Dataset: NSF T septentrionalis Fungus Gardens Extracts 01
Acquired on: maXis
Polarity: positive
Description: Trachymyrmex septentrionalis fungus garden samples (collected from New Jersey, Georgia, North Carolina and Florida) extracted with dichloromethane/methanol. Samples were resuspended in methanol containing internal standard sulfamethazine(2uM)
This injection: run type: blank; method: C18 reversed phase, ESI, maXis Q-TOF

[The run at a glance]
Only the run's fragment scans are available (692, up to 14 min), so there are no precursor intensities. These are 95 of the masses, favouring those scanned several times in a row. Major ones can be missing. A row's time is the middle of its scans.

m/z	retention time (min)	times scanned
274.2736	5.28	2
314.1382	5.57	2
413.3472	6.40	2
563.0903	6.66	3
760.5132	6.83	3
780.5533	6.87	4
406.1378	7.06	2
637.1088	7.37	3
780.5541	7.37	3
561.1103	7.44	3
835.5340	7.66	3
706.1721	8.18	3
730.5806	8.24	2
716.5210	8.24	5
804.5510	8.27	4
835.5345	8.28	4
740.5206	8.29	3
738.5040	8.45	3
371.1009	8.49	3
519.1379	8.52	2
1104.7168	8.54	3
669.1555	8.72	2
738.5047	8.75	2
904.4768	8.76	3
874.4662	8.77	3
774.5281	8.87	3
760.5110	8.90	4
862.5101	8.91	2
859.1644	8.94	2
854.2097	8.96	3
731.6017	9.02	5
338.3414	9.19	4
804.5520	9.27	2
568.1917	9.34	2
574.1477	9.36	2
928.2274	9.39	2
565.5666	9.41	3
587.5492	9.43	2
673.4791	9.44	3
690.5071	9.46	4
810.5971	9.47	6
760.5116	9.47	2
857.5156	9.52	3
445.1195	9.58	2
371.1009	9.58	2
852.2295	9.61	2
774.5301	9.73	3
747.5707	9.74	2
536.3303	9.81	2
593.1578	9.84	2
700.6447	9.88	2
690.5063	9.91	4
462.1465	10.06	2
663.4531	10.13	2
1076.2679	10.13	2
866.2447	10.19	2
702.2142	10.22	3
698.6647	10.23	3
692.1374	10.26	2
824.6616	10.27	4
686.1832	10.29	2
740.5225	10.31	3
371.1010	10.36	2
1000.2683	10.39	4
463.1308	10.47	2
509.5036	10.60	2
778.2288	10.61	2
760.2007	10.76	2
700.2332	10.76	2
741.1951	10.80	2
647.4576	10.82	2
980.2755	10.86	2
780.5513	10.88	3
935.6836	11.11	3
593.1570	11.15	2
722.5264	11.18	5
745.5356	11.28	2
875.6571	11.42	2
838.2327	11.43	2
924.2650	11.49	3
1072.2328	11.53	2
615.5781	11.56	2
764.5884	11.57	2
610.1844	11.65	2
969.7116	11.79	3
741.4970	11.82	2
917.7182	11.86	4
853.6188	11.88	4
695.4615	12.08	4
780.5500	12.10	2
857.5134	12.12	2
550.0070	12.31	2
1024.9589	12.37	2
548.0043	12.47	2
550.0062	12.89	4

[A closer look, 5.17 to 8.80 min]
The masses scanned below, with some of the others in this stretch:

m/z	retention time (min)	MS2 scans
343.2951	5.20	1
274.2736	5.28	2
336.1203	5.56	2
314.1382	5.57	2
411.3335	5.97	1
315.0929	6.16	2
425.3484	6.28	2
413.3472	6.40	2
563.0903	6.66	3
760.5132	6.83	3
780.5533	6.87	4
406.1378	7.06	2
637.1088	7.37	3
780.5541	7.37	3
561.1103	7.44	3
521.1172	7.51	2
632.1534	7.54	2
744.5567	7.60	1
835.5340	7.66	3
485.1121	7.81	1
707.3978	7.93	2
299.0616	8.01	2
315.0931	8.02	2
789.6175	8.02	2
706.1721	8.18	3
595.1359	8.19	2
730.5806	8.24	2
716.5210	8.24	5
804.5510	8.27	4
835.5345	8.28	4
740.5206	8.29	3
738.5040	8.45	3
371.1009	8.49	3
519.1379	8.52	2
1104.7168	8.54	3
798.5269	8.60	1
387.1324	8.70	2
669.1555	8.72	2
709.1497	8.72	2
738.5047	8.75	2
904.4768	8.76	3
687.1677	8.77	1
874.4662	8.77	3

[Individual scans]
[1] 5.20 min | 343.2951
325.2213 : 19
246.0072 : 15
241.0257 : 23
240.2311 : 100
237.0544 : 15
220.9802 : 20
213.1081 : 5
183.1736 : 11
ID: Composition C19H39N2O3+; not identified further. Estimated probability 0.99. Likely class: Carboxylic acids and derivatives.
Peak formulas, by exact mass: 183.1736 C12H23O+ loss of C7H16N2O2 | 240.2311 C15H30NO+ loss of C4H9NO2

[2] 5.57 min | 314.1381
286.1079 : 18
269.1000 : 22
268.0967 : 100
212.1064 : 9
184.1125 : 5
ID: Composition C18H20NO4+; not identified further. Estimated probability 1.00. Likely class: Coumarins and derivatives.
Peak formulas, by exact mass: 184.1125 C13H14N+ loss of C5H6O4 | 212.1064 C14H14NO+ loss of C4H6O3 | 268.0967 C16H14NO3+ loss of C2H6O | 286.1079 C16H16NO4+ loss of C2H4

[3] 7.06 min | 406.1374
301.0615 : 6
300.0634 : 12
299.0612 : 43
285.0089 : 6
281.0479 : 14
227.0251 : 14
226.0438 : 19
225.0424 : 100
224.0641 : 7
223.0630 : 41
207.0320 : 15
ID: Precursor ion composition C20H19F3N3O3+; no structure assigned.
Peak formulas, by exact mass: 225.0424 C13H7NO3+• | 281.0479 C16H8FNO3+• | 299.0612 C16H9F2N2O2+ loss of C4H10FNO

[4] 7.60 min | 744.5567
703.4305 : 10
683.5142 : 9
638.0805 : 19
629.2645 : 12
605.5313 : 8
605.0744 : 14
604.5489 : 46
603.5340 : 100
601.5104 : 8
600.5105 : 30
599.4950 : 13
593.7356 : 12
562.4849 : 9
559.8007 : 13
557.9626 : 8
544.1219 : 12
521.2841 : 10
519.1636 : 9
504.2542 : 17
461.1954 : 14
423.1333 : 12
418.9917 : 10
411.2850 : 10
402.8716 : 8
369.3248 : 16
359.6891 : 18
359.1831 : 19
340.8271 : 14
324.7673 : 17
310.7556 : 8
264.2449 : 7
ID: Lipid: PE 36:2 (C41H78NO8P, [M+H]+).
Peak formulas, by exact mass: 359.1831 C14H32O8P+ | 411.2850 C20H44O6P+ | 562.4849 C35H64NO4+ loss of C6H15O4P | 600.5105 C35H71NO4P+ loss of C6H8O4 | 603.5340 C39H71O4+ loss of C2H8NO4P

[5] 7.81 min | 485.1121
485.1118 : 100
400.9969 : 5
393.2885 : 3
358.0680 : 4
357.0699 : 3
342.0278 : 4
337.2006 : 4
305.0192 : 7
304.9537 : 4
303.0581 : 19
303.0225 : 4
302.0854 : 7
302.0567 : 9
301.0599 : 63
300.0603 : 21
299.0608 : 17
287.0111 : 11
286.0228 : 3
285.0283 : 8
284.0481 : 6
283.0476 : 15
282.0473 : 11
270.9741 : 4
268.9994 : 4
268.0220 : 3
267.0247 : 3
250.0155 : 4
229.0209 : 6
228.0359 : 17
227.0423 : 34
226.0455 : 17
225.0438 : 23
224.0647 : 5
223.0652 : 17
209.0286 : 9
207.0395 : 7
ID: Reads as siloxane background ion. Estimated probability 0.90.

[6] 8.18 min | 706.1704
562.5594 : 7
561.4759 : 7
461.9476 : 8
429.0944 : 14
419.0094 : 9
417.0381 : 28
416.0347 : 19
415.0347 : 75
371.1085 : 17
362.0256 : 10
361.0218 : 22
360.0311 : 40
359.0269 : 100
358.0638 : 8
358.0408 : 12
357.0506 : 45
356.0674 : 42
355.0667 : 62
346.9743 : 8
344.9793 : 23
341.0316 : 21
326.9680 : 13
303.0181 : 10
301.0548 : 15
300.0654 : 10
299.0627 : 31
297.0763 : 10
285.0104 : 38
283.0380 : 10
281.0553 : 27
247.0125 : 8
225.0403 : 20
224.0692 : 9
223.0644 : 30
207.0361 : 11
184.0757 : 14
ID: Reads as siloxane background ion. This scan alone may not settle the call. Estimated probability 0.93.

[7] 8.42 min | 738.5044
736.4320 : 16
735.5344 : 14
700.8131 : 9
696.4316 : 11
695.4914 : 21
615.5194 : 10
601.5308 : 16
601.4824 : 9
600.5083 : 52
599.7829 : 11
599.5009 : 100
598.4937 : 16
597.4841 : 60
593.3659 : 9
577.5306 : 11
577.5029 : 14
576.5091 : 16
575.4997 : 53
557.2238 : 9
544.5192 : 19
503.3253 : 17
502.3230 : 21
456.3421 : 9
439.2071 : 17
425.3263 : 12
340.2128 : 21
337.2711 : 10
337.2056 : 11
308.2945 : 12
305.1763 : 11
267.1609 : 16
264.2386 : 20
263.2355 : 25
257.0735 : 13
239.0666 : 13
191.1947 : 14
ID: Tentatively the lipid PE 34:2 (C39H74NO8P, [M+Na]+). Another ion of the same compound would help confirm this. Estimated probability 0.69.
Peak formulas, by exact mass: 267.1609 C18H21NO+• | 305.1763 C21H23NO+• | 308.2945 C20H38NO+ | 337.2711 C19H38NaO3+ | 340.2128 C18H30NO5+ | 425.3263 C25H45O5+ | 439.2071 C20H35NNaO6P+• | 503.3253 C28H49NaO4P+ | 575.4997 C35H68NaO4+ loss of C4H6NO4P | 597.4841 C37H66NaO4+ loss of C2H8NO4P | 599.5009 C37H68NaO4+ loss of C2H6NO4P | 601.5308 C36H74O4P+ loss of C3NNaO4

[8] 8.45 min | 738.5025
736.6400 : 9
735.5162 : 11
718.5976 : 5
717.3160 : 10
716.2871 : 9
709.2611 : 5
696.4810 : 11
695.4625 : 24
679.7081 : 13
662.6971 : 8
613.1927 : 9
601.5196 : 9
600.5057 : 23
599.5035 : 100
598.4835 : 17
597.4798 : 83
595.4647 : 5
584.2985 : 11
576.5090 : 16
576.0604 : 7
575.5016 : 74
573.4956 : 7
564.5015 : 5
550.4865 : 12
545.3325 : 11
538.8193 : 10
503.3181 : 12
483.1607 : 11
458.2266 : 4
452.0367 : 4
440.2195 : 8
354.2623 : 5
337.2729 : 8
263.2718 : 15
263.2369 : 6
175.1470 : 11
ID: C39H74NNaO8P+; most likely C39H74NO8P as [M+Na]+. No structure assigned. Estimated probability 0.74.
Peak formulas, by exact mass: 175.1470 C13H19+ | 263.2369 C18H31O+ | 337.2729 C21H37O3+ | 458.2266 C20H38NNaO7P+ | 695.4625 C37H69NaO8P+ loss of C2H5N

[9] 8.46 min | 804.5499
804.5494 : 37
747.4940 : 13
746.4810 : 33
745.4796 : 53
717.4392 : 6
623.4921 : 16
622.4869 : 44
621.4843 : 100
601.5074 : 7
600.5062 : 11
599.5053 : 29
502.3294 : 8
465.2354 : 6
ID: Tentatively the lipid PC 36:4 (C44H80NO8P, [M+Na]+). Estimated probability 0.54.
Peak formulas, by exact mass: 502.3294 C26H49NO6P+ | 745.4796 C41H71NaO8P+ loss of C3H9N | 747.4940 C41H73NaO8P+ loss of C3H7N | 804.5494 precursor

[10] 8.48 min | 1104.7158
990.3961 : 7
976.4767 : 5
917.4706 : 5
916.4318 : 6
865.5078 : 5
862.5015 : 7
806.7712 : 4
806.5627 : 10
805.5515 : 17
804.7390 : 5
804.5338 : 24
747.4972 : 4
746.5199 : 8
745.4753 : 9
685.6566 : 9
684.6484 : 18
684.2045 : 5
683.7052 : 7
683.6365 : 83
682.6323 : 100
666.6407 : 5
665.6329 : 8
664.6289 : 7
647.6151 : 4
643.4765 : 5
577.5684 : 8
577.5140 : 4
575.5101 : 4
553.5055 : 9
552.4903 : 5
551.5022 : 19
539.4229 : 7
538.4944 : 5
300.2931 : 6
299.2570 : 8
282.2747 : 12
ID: Best ion formula, uncertain: C54H107NO19P+. Estimated probability 0.57.
Peak formulas, by exact mass: 299.2570 C18H35O3+ | 643.4765 C36H67O9+ | 666.6407 C42H84NO4+ | 682.6323 C42H84NO5+ | 683.7052 C48H91O+ | 684.6484 C42H86NO5+ | 746.5199 C36H77NO12P+ | 804.5338 C38H78NO16+ | 805.5515 C39H81O16+ | 806.5627 C42H80NO13+
Ranked candidates for C54H106NO19P [M+H]+: MIPC-D (C24), CCCCCCCCCCCCCCCCCCCCCC(O)C(O)C(=O)NC(COP(=O)(O)OC1C(O)C(O)C(O)C(O)C1OC1OC(CO)C(O)C(O)C1O)C(O)C(O)CCCCCCCCCCCCCC, p=29% | other, p=71%

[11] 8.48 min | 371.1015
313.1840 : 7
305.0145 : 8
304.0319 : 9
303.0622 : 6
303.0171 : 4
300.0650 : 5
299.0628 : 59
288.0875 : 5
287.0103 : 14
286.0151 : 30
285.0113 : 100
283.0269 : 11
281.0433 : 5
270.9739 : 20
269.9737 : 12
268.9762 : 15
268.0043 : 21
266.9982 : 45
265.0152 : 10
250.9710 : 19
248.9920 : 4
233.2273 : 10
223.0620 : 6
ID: Reads as siloxane background ion. Estimated probability 0.95.

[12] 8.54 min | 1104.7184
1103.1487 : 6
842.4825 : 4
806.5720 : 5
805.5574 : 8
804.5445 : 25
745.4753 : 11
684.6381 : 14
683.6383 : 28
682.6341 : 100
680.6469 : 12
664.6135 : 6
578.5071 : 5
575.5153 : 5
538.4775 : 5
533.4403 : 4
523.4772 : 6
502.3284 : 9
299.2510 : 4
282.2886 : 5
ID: Best ion formula, uncertain: C54H107NO19P+. This scan alone may not settle the call. Estimated probability 0.72.
Peak formulas, by exact mass: 502.3284 C26H49NO6P+ | 682.6341 C42H84NO5+ | 684.6381 C42H87NO3P+ | 804.5445 C42H78NO13+ | 805.5574 C43H82O11P+ | 806.5720 C39H85NO13P+ | 842.4825 C36H77NO18P+
Ranked candidates for C54H106NO19P [M+H]+: MIPC-D (C24), CCCCCCCCCCCCCCCCCCCCCC(O)C(O)C(=O)NC(COP(=O)(O)OC1C(O)C(O)C(O)C(O)C1OC1OC(CO)C(O)C(O)C1O)C(O)C(O)CCCCCCCCCCCCCC, p=24% | other, p=76%

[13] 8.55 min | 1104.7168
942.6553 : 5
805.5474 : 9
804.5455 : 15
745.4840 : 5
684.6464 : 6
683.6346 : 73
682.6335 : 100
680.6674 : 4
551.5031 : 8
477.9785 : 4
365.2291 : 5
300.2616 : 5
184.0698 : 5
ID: C54H107NO19P+; most likely C54H106NO19P as [M+H]+. No structure assigned. Estimated probability 0.74.
Peak formulas, by exact mass: 682.6335 C42H84NO5+ | 684.6464 C42H86NO5+ | 745.4840 C36H74O13P+ | 804.5455 C42H78NO13+
Ranked candidates for C54H106NO19P [M+H]+: MIPC-D (C24), CCCCCCCCCCCCCCCCCCCCCC(O)C(O)C(=O)NC(COP(=O)(O)OC1C(O)C(O)C(O)C(O)C1OC1OC(CO)C(O)C(O)C1O)C(O)C(O)CCCCCCCCCCCCCC, p=38% | other, p=62%

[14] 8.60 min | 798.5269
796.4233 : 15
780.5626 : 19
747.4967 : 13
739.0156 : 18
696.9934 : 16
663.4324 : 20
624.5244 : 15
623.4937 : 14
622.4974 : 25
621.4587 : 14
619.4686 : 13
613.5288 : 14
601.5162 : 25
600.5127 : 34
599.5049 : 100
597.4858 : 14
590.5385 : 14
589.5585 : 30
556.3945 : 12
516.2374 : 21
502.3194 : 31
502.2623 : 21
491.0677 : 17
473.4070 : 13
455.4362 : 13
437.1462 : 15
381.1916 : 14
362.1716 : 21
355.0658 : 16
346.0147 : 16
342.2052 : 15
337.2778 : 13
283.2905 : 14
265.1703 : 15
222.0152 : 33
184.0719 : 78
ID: Best ion formula, uncertain: C43H77NO10P+. Estimated probability 0.78. Likely class: Glycerophospholipids.
Peak formulas, by exact mass: 222.0152 C6H9NO6P+ | 362.1716 C16H29NO6P+ | 381.1916 C20H29O7+ | 502.3194 C30H47O4P+• | 516.2374 C24H39NO9P+ | 556.3945 C27H59NO8P+ | 589.5585 C42H71N+• | 599.5049 C39H67O4+ loss of C4H10NO6P | 601.5162 C39H69O4+ loss of C4H8NO6P | 613.5288 C37H74O4P+ loss of C6H3NO6 | 622.4974 C37H69NO4P+ loss of C6H8O6

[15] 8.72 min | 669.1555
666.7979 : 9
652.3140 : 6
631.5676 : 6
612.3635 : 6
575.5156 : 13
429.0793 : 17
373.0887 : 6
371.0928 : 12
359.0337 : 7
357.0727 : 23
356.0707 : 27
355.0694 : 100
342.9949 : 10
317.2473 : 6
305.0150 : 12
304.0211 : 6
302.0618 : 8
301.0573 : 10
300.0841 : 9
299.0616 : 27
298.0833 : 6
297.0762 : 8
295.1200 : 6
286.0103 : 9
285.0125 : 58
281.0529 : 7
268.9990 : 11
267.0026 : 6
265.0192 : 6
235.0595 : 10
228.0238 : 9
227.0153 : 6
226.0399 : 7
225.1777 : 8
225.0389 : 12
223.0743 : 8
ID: Best ion formula, uncertain: C34H30NaO13+. Another ion of the same compound would help confirm this.

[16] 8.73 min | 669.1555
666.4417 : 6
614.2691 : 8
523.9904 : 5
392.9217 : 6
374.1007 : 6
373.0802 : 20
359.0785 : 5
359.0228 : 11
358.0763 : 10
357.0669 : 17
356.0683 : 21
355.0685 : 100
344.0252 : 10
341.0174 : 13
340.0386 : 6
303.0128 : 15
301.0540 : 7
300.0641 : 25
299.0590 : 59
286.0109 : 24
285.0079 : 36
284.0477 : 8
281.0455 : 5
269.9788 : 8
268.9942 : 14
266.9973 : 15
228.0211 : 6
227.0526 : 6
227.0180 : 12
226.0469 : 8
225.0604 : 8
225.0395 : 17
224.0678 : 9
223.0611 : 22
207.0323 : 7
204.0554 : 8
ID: Reads as siloxane background ion. Estimated probability 0.95.

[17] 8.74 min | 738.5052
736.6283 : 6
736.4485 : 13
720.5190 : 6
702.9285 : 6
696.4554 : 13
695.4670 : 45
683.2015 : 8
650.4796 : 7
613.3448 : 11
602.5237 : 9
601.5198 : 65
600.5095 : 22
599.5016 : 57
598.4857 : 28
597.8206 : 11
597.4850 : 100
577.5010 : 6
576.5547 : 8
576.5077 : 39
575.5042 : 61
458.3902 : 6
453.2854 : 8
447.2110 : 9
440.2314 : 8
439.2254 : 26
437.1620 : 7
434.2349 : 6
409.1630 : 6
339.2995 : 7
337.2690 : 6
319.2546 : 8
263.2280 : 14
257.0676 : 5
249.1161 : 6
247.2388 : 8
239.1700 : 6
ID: Best ion formula, uncertain: C41H73NO8P+. Estimated probability 0.74.
Peak formulas, by exact mass: 439.2254 C23H36O6P+ | 575.5042 C37H67O4+ loss of C4H6NO4P | 599.5016 C39H67O4+ loss of C2H6NO4P | 601.5198 C39H69O4+ loss of C2H4NO4P | 650.4796 C41H64NO5+ | 695.4670 C39H68O8P+ loss of C2H5N

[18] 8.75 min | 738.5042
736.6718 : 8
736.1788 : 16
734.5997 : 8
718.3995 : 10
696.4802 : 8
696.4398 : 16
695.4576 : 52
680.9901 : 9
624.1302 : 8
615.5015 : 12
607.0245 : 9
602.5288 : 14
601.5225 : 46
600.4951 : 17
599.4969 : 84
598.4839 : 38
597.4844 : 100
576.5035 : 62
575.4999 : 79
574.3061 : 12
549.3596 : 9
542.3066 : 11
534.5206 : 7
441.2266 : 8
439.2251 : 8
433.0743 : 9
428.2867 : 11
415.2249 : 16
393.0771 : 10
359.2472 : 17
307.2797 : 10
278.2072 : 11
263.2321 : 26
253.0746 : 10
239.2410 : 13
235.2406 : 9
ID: C39H74NNaO8P+; most likely C39H74NO8P as [M+Na]+. No structure assigned. Estimated probability 0.74. Likely class: Glycerophospholipids.
Peak formulas, by exact mass: 415.2249 C21H36O6P+ | 534.5206 C33H69NNaO2+ | 575.4999 C35H68NaO4+ loss of C4H6NO4P | 597.4844 C37H66NaO4+ loss of C2H8NO4P | 598.4839 C38H64NO4+

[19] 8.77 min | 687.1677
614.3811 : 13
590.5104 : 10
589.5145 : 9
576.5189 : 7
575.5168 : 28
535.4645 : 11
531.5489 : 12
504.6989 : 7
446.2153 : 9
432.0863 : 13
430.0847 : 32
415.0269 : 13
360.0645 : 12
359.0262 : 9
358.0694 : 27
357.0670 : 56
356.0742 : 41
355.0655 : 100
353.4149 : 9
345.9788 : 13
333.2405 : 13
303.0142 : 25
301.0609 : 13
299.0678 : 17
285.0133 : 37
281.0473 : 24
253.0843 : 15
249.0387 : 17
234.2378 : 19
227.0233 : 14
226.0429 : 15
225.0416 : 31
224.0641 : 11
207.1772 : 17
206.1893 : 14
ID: Best ion formula, uncertain: C34H32NaO14+. Estimated probability 0.79.
Peak formulas, by exact mass: 249.0387 C12H9O6+ | 253.0843 C14H14NaO3+ | 281.0473 C7H14NaO10+ | 299.0678 C18H12NaO3+ | 355.0655 C15H15O10+ | 356.0742 C15H16O10+• | 360.0645 C12H17NaO11+• | 415.0269 C17H12NaO11+ | 430.0847 C19H19NaO10+• | 432.0863 C15H21NaO13+•

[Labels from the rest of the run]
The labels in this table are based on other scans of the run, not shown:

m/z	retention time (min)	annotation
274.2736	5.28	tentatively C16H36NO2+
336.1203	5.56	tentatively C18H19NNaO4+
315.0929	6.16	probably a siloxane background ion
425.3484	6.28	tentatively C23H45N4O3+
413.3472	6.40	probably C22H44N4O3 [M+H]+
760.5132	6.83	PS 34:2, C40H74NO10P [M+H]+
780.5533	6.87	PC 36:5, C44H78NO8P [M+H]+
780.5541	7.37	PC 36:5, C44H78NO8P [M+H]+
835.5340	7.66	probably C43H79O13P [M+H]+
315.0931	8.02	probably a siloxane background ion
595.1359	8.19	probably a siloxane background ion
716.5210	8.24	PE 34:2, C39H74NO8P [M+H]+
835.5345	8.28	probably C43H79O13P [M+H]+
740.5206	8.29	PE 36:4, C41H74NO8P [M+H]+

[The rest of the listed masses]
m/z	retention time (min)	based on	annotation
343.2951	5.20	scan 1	C19H39N2O3+
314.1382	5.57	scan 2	C18H20NO4+
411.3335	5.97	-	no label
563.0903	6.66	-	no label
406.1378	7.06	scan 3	C20H19F3N3O3+
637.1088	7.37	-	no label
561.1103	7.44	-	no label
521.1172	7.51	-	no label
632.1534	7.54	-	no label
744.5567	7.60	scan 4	PE 36:2, C41H78NO8P [M+H]+
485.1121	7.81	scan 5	probably a siloxane background ion
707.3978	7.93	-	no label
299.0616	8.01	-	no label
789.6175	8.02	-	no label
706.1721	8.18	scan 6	probably a siloxane background ion
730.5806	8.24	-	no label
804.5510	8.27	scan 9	tentatively PC 36:4, C44H80NO8P [M+Na]+
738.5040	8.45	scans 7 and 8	tentatively PE 34:2, C39H74NO8P [M+Na]+
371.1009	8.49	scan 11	probably a siloxane background ion
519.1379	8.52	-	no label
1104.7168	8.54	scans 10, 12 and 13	probably C54H106NO19P [M+H]+
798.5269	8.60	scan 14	tentatively C43H77NO10P+
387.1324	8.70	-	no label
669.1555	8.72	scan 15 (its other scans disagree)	tentatively C34H30NaO13+
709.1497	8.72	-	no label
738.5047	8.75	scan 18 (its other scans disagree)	probably C39H74NO8P [M+Na]+
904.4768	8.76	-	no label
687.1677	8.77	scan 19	tentatively C34H32NaO14+
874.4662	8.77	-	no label